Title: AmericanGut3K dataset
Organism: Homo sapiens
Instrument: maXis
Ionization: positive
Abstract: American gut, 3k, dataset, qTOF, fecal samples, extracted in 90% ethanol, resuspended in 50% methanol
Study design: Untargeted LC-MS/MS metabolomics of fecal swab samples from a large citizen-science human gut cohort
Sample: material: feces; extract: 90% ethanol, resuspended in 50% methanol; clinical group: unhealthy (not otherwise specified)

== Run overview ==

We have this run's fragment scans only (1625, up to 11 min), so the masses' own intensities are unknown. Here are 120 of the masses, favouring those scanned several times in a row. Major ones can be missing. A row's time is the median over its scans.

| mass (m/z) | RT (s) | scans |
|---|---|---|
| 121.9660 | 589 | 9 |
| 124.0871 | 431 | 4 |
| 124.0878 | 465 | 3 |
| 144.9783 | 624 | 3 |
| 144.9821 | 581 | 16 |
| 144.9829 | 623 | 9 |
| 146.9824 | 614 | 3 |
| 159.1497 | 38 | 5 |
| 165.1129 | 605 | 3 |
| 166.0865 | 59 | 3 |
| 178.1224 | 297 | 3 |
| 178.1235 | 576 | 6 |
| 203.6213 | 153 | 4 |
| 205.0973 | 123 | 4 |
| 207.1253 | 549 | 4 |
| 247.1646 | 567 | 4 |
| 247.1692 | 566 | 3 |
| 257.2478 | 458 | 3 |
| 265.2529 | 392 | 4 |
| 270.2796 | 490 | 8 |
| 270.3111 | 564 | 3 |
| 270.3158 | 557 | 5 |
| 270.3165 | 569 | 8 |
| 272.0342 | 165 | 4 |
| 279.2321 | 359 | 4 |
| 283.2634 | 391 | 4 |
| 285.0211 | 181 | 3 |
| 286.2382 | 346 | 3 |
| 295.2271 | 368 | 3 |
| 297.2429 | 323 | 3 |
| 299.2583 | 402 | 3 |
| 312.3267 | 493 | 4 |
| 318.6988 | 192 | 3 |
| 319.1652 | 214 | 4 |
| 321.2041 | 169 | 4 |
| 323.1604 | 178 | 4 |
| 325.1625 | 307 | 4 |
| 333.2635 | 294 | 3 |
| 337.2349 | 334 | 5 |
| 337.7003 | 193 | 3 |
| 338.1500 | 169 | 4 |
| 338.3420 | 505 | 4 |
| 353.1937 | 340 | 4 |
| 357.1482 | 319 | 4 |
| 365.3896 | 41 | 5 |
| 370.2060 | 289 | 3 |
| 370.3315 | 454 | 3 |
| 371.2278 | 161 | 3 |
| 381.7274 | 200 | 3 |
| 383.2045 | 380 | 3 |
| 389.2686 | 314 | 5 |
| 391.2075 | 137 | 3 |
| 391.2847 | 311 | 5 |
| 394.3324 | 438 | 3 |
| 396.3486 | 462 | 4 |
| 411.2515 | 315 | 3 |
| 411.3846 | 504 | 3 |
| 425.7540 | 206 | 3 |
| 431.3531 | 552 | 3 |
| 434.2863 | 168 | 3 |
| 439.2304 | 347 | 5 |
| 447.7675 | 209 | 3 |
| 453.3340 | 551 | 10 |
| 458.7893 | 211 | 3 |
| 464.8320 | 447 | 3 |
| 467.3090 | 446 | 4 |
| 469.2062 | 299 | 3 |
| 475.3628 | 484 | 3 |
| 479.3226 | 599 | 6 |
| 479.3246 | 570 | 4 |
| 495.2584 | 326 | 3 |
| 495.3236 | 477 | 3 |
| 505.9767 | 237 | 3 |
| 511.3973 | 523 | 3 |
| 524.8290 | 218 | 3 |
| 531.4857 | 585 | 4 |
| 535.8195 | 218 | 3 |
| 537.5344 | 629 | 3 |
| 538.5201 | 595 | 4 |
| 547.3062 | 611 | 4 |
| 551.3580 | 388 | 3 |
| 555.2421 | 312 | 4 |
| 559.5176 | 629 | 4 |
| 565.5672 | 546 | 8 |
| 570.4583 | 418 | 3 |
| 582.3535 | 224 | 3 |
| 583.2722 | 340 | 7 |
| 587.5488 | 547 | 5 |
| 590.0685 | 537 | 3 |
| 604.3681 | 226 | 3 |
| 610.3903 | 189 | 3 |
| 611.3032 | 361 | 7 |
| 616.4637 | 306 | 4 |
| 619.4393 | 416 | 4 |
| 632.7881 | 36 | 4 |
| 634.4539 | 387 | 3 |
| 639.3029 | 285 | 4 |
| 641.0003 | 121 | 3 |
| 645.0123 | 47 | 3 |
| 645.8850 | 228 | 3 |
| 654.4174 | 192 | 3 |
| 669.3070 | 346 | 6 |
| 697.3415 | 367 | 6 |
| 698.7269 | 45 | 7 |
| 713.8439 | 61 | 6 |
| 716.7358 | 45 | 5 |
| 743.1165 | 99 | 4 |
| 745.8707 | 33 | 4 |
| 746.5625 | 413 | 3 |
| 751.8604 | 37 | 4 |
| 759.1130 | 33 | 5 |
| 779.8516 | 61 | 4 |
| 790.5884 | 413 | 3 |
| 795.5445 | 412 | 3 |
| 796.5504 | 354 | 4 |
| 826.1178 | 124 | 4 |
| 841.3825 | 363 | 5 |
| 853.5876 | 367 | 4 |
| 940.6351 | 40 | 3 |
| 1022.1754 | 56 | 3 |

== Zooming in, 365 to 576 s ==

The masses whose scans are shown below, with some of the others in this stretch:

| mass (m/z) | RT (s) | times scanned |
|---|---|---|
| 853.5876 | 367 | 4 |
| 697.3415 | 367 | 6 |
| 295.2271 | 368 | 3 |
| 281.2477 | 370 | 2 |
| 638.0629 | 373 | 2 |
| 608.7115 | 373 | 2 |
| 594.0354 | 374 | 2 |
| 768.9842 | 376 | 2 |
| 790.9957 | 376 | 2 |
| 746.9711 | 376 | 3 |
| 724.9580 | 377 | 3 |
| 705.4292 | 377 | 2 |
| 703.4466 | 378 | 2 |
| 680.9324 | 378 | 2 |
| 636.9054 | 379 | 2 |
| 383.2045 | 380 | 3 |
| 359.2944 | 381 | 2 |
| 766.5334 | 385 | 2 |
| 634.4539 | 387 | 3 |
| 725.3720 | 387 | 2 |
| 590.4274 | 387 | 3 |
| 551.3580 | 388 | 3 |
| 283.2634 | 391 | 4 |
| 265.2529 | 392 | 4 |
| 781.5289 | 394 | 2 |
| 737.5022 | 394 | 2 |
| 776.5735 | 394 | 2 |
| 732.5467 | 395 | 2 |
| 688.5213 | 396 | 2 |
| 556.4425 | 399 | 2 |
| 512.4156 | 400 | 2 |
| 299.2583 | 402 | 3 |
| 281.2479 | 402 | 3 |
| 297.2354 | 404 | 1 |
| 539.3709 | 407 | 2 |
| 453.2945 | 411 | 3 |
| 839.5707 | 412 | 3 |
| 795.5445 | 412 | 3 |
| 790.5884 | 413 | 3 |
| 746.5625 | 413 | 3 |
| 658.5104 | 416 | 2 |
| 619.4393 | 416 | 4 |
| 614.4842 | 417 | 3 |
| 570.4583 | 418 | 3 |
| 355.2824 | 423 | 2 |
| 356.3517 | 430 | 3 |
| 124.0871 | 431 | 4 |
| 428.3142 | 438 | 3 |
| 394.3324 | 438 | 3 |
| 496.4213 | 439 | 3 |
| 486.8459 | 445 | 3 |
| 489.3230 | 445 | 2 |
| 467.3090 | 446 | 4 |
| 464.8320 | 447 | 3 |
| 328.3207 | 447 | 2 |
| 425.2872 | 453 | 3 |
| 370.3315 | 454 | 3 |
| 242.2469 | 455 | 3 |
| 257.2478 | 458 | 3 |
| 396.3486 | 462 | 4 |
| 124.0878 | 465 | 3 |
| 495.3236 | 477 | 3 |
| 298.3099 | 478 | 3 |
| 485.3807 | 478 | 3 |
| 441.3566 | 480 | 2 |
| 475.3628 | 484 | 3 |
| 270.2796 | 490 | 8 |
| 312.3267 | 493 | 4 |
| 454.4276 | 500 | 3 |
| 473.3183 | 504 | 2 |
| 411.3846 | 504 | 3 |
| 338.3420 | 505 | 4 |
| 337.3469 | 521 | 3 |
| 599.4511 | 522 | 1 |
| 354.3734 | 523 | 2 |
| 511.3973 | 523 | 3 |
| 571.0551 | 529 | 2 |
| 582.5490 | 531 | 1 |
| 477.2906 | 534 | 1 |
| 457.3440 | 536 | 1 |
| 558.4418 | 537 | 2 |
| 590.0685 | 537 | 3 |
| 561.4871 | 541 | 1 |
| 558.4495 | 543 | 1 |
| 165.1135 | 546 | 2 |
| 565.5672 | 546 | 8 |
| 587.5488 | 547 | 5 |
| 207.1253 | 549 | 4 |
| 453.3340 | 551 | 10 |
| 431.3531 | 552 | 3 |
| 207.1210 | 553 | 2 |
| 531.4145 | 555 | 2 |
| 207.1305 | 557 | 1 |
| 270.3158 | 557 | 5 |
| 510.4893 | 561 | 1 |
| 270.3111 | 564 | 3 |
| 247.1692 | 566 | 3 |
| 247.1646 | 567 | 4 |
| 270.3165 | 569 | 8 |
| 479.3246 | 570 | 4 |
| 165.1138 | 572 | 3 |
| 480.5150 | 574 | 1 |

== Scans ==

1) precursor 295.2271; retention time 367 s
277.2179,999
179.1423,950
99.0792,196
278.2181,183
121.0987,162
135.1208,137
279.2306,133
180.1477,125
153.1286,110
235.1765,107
The ion is C18H31O3+. A better scan would help confirm this.

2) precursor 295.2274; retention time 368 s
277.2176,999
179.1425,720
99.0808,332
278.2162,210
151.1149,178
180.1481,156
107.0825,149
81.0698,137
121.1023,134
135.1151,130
The ion is C18H31O3+. A better scan would help confirm this.

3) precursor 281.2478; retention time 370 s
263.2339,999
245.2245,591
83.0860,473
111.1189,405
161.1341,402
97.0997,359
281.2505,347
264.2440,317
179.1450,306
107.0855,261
The ion is C18H33O2+. A better scan would help confirm this.

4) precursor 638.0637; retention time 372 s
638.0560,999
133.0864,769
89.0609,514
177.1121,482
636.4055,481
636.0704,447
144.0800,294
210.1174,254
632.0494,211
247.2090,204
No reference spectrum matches. Formula: undetermined.

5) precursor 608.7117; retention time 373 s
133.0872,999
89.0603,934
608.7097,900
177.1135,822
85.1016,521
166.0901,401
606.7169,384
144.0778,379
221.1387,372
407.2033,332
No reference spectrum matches. Formula: undetermined. Low-mass fragments fit 89.0603 C4H9O2+, 85.1016 C6H13+. Often a marker: 89.0603 (polyethylene glycol unit); isomers are possible.

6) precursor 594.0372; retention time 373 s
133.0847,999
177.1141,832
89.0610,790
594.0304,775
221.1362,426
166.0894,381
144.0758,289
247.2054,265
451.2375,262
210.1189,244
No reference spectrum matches. Formula: undetermined.

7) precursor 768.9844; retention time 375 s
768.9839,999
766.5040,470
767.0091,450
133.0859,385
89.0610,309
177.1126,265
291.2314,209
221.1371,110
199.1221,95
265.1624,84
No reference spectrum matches. Formula: undetermined.

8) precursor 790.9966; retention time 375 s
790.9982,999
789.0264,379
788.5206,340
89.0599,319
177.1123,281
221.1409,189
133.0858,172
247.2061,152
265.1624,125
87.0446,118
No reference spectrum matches. Formula: undetermined. Low-mass fragments fit 89.0599 C4H9O2+, 87.0446 C4H7O2+. Often a marker: 89.0599 (polyethylene glycol unit); isomers are possible.

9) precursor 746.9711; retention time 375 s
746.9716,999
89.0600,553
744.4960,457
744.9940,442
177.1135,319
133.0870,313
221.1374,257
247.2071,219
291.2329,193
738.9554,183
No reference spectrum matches. Formula: undetermined. Low-mass fragments fit 89.0600 C4H9O2+. Often a marker: 89.0600 (polyethylene glycol unit); isomers are possible.

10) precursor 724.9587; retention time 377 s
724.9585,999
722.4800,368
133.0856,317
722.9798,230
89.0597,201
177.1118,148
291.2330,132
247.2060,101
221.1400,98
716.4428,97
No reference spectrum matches. Formula: undetermined. Low-mass fragments fit 89.0597 C4H9O2+. Often a marker: 89.0597 (polyethylene glycol unit); isomers are possible.

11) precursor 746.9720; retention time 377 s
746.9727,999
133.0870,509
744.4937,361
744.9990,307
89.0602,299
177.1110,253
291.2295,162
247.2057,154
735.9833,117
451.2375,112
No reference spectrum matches. Formula: undetermined. Low-mass fragments fit 89.0602 C4H9O2+. Often a marker: 89.0602 (polyethylene glycol unit); isomers are possible.

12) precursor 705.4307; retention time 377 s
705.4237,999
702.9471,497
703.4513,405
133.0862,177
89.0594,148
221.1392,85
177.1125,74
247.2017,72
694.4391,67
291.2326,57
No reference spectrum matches. Formula: undetermined. Low-mass fragments fit 89.0594 C4H9O2+. Often a marker: 89.0594 (polyethylene glycol unit); isomers are possible.

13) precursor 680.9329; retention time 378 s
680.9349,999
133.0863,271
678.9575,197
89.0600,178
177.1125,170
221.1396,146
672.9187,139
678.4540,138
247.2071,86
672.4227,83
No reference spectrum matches. Formula: undetermined. Low-mass fragments fit 89.0600 C4H9O2+. Often a marker: 89.0600 (polyethylene glycol unit); isomers are possible.

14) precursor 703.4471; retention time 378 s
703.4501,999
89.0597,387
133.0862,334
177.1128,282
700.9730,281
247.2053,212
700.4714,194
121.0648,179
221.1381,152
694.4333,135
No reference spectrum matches. Formula: undetermined. Low-mass fragments fit 121.0648 C8H9O+, 89.0597 C4H9O2+. Often a marker: 89.0597 (polyethylene glycol unit); isomers are possible.

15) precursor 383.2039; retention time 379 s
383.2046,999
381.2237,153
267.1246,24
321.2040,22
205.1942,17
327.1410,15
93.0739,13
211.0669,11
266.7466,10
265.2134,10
Ion formula probably C18H32NaO7+.

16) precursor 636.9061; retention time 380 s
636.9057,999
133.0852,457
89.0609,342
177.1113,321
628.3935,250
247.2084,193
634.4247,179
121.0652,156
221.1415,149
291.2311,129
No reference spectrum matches. Formula: undetermined. Low-mass fragments fit 121.0652 C8H9O+.

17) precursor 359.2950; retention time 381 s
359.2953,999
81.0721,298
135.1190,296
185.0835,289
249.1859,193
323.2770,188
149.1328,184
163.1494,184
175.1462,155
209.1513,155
The ion is C24H39O2+.

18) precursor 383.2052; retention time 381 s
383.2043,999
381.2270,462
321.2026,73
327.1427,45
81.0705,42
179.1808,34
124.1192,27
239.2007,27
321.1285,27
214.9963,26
The ion is C18H32NaO7+. A better scan would help confirm this.

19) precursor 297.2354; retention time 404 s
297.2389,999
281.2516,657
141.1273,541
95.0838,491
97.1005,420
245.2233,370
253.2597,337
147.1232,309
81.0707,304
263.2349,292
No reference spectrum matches. Formula: undetermined.

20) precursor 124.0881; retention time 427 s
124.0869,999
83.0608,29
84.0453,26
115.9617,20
Ion formula probably C6H10N3+.

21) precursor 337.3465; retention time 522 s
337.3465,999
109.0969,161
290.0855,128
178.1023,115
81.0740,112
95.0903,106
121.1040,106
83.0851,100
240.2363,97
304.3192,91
The ion is C23H45O+. A better scan would help confirm this.

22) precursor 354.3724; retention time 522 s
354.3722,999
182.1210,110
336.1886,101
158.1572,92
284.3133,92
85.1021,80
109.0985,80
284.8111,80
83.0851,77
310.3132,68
Ion formula probably C23H48NO+. A better scan would help confirm this.

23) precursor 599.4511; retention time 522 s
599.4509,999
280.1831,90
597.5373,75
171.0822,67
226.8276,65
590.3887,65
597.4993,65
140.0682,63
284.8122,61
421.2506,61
Ion formula probably C32H64NaO8+. A better scan would help confirm this.

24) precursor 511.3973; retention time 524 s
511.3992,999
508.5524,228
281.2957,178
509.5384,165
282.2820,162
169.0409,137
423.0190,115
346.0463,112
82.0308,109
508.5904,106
Ion formula probably C28H56NaO6+. A better scan would help confirm this. Much of the strong signal is not assigned to this ion.

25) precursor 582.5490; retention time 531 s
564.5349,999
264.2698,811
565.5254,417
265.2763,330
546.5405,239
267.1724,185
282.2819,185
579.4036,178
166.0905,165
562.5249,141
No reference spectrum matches. Formula: undetermined.

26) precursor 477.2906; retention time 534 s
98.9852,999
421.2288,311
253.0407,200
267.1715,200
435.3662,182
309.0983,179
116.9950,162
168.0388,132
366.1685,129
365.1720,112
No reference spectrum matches. Formula: undetermined. Mass differences fit C4H8 to 421.2288.

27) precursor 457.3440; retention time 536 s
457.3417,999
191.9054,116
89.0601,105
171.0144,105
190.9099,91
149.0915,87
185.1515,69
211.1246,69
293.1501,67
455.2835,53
Ion formula probably C28H45N2O3+. A better scan would help confirm this.

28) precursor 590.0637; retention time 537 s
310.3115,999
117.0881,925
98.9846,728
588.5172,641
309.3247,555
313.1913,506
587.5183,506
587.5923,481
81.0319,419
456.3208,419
Likely inorganic or metal-containing ion. A better scan would help confirm this.

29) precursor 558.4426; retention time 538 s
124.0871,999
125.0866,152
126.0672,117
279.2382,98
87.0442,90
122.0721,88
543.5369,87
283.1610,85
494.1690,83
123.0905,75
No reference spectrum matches. Formula: undetermined. Low-mass fragments fit 124.0871 C6H10N3+, 87.0442 C4H7O2+.

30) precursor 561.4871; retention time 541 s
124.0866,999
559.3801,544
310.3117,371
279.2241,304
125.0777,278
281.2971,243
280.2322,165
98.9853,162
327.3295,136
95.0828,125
Ion formula probably C36H65O4+. A better scan would help confirm this. Much of the strong signal is not assigned to this ion.

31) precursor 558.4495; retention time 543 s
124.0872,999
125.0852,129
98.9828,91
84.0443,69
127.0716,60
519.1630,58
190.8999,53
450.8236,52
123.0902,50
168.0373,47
Ion formula probably C33H61NNaO4+. Another ion of the same compound would help confirm this.

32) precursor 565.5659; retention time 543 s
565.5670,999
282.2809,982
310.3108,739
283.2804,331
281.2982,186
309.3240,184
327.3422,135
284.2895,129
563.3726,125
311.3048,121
The ion is C36H73N2O2+. A better scan would help confirm this.

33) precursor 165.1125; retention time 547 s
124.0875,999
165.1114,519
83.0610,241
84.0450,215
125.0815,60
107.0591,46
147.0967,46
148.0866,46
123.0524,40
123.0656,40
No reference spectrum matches. Formula: undetermined. Low-mass fragments fit 124.0875 C6H10N3+, 83.0610 C4H7N2+.

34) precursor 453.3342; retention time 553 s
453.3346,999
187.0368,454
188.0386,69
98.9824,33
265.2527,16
Ion formula probably C23H50O6P+. A better scan would help confirm this.
Annotated peaks: 453.3346 = precursor; 187.0368 = C4H12O6P+
Chance of each structure for C23H49O6P [M+H]+: 0.08 2,3-dihydroxypropyl icosyl hydrogen phosphate, CCCCCCCCCCCCCCCCCCCCOP(=O)(O)OCC(O)CO; 0.03 CC(C)(CCCCCO)CCCCOCCCCC(C)(C)CCCCOP(=O)(O)O; 0.89 other

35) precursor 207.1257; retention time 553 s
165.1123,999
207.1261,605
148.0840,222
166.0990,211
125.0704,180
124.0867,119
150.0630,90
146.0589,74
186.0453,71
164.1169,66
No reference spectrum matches. Formula: undetermined. Low-mass fragments fit 124.0867 C6H10N3+.

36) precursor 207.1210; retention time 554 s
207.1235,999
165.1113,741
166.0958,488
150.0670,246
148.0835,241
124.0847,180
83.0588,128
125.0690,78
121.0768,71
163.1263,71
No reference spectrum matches. Formula: undetermined. Mass differences fit C2H2O to 165.1113.

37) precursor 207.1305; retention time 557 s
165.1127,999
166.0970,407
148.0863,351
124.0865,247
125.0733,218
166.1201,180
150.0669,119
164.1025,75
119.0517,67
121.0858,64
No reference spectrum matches. Formula: undetermined.

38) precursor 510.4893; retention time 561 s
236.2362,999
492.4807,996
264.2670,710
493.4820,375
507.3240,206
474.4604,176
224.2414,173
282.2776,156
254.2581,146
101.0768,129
Ion formula probably C32H64NO3+.

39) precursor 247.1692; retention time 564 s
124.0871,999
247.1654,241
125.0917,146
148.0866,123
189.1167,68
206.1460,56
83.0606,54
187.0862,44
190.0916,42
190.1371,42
Ion formula probably C16H23O2+. A better scan would help confirm this.

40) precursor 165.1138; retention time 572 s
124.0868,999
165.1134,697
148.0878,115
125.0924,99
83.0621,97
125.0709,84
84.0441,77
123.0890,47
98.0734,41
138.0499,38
The ion is C8H13N4+. A better scan would help confirm this.
Annotated peaks: 165.1134 = precursor; 148.0878 = C8H10N3+ (loss of NH3); 124.0868 = C6H10N3+ (loss of C2H3N)

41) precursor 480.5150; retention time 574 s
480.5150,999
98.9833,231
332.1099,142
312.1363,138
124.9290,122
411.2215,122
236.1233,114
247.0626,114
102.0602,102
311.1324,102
Ion formula probably C32H66NO+. A better scan would help confirm this.

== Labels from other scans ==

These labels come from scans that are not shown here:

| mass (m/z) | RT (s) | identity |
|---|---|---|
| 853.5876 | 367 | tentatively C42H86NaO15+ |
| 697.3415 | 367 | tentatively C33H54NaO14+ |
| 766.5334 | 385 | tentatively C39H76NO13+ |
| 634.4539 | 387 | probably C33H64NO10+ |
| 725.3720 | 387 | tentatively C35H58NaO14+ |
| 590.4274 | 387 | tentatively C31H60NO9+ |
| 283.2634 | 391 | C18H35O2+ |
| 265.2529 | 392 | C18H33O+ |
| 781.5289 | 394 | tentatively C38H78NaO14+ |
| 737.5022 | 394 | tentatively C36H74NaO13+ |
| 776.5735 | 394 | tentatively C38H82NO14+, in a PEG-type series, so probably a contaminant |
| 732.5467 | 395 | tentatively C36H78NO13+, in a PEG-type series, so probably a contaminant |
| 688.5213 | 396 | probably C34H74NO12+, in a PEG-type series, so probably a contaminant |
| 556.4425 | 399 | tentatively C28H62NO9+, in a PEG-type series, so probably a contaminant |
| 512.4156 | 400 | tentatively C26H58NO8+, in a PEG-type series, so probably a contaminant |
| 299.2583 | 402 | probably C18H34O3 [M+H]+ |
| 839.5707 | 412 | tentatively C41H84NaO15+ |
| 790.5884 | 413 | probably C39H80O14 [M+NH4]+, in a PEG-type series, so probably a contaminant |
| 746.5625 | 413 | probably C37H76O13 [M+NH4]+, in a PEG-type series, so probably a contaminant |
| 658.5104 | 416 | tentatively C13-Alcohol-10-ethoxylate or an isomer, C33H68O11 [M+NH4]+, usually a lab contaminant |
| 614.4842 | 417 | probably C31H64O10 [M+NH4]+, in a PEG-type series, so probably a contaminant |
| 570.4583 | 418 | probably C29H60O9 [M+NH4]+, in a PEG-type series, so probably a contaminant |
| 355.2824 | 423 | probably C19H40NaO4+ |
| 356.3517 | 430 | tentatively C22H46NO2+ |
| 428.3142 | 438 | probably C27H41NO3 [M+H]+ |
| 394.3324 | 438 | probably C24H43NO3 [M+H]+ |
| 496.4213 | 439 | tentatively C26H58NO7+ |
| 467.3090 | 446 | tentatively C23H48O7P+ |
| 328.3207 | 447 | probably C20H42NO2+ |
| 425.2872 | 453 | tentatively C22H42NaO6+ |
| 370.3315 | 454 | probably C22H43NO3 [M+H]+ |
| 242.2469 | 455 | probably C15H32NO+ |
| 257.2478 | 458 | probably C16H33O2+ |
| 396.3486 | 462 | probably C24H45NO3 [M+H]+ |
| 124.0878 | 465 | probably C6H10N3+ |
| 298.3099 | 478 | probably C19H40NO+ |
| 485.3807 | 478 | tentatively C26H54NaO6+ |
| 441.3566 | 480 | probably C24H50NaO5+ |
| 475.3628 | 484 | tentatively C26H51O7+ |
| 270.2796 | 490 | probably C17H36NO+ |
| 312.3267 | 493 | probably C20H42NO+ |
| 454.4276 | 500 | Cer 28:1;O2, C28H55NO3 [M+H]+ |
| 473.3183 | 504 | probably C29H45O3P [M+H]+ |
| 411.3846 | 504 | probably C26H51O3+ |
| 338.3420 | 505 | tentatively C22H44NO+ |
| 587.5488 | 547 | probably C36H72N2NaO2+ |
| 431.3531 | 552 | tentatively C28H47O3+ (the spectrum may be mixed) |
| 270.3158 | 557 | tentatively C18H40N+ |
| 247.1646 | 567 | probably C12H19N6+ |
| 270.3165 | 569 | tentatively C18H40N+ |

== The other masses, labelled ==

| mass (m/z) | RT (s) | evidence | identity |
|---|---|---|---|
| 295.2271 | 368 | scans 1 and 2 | probably C18H31O3+ |
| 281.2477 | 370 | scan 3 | probably C18H33O2+ |
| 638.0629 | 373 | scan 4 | unassigned |
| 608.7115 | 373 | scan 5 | unassigned |
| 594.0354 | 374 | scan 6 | unassigned |
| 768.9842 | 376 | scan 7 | unassigned |
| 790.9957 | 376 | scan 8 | unassigned |
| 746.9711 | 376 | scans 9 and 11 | unassigned |
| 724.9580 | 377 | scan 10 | unassigned |
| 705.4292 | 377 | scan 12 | unassigned |
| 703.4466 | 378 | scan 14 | unassigned |
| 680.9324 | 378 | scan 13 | unassigned |
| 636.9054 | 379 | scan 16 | unassigned |
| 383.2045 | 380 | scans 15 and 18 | tentatively C18H32NaO7+ |
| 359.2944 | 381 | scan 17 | probably C24H39O2+ |
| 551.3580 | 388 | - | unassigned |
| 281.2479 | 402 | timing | probably [M+H-H2O]+ of the molecule that gives 299.2583 (C18H34O3) |
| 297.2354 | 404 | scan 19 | unassigned |
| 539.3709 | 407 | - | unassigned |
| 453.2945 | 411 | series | probably a PEG-type polymer or detergent, in a series 44.026 Da apart in neutral mass |
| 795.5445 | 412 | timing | probably [M+Na]+ of the molecule that gives 790.5884 (C39H80O14), in a PEG-type series, so probably a contaminant |
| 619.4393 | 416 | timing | probably [M+Na]+ of the molecule that gives 614.4842 (C31H64O10), in a PEG-type series, so probably a contaminant |
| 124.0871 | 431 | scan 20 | tentatively C6H10N3+ |
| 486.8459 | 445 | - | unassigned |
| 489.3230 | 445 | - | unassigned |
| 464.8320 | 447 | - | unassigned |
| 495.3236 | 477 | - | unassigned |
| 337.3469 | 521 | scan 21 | probably C23H45O+ |
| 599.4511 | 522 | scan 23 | tentatively C32H64NaO8+ |
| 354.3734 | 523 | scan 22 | tentatively C23H48NO+ |
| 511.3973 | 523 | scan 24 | tentatively C28H56NaO6+ (the spectrum may be mixed) |
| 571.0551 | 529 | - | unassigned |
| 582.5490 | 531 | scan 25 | unassigned |
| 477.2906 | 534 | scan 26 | unassigned |
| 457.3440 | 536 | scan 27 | tentatively C28H45N2O3+ |
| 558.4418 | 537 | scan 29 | unassigned |
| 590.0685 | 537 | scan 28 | probably an inorganic or metal-containing ion |
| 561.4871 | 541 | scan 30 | tentatively C36H65O4+ (the spectrum may be mixed) |
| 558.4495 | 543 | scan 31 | tentatively C33H61NNaO4+ |
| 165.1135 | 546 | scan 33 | unassigned |
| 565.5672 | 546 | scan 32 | probably C36H73N2O2+ |
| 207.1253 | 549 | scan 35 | unassigned |
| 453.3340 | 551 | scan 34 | tentatively C23H50O6P+ |
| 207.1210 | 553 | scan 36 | unassigned |
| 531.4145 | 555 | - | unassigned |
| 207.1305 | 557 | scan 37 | unassigned |
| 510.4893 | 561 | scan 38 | tentatively C32H64NO3+ |
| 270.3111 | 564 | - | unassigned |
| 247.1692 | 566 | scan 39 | tentatively C16H23O2+ |
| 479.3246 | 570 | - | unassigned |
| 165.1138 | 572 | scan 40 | probably C8H13N4+ |
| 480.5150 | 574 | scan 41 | tentatively C32H66NO+ |

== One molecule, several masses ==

- At 402 s, 2 masses probably come from one molecule, C18H34O3: 299.2583 [M+H]+ and 281.2479 [M+H-H2O]+.
- At 413 s, 2 masses probably come from one molecule, C39H80O14, in a PEG-type series, so probably a contaminant: 790.5884 [M+NH4]+ and 795.5445 [M+Na]+.
- At 417 s, 2 masses probably come from one molecule, C31H64O10, in a PEG-type series, so probably a contaminant: 614.4842 [M+NH4]+ and 619.4393 [M+Na]+.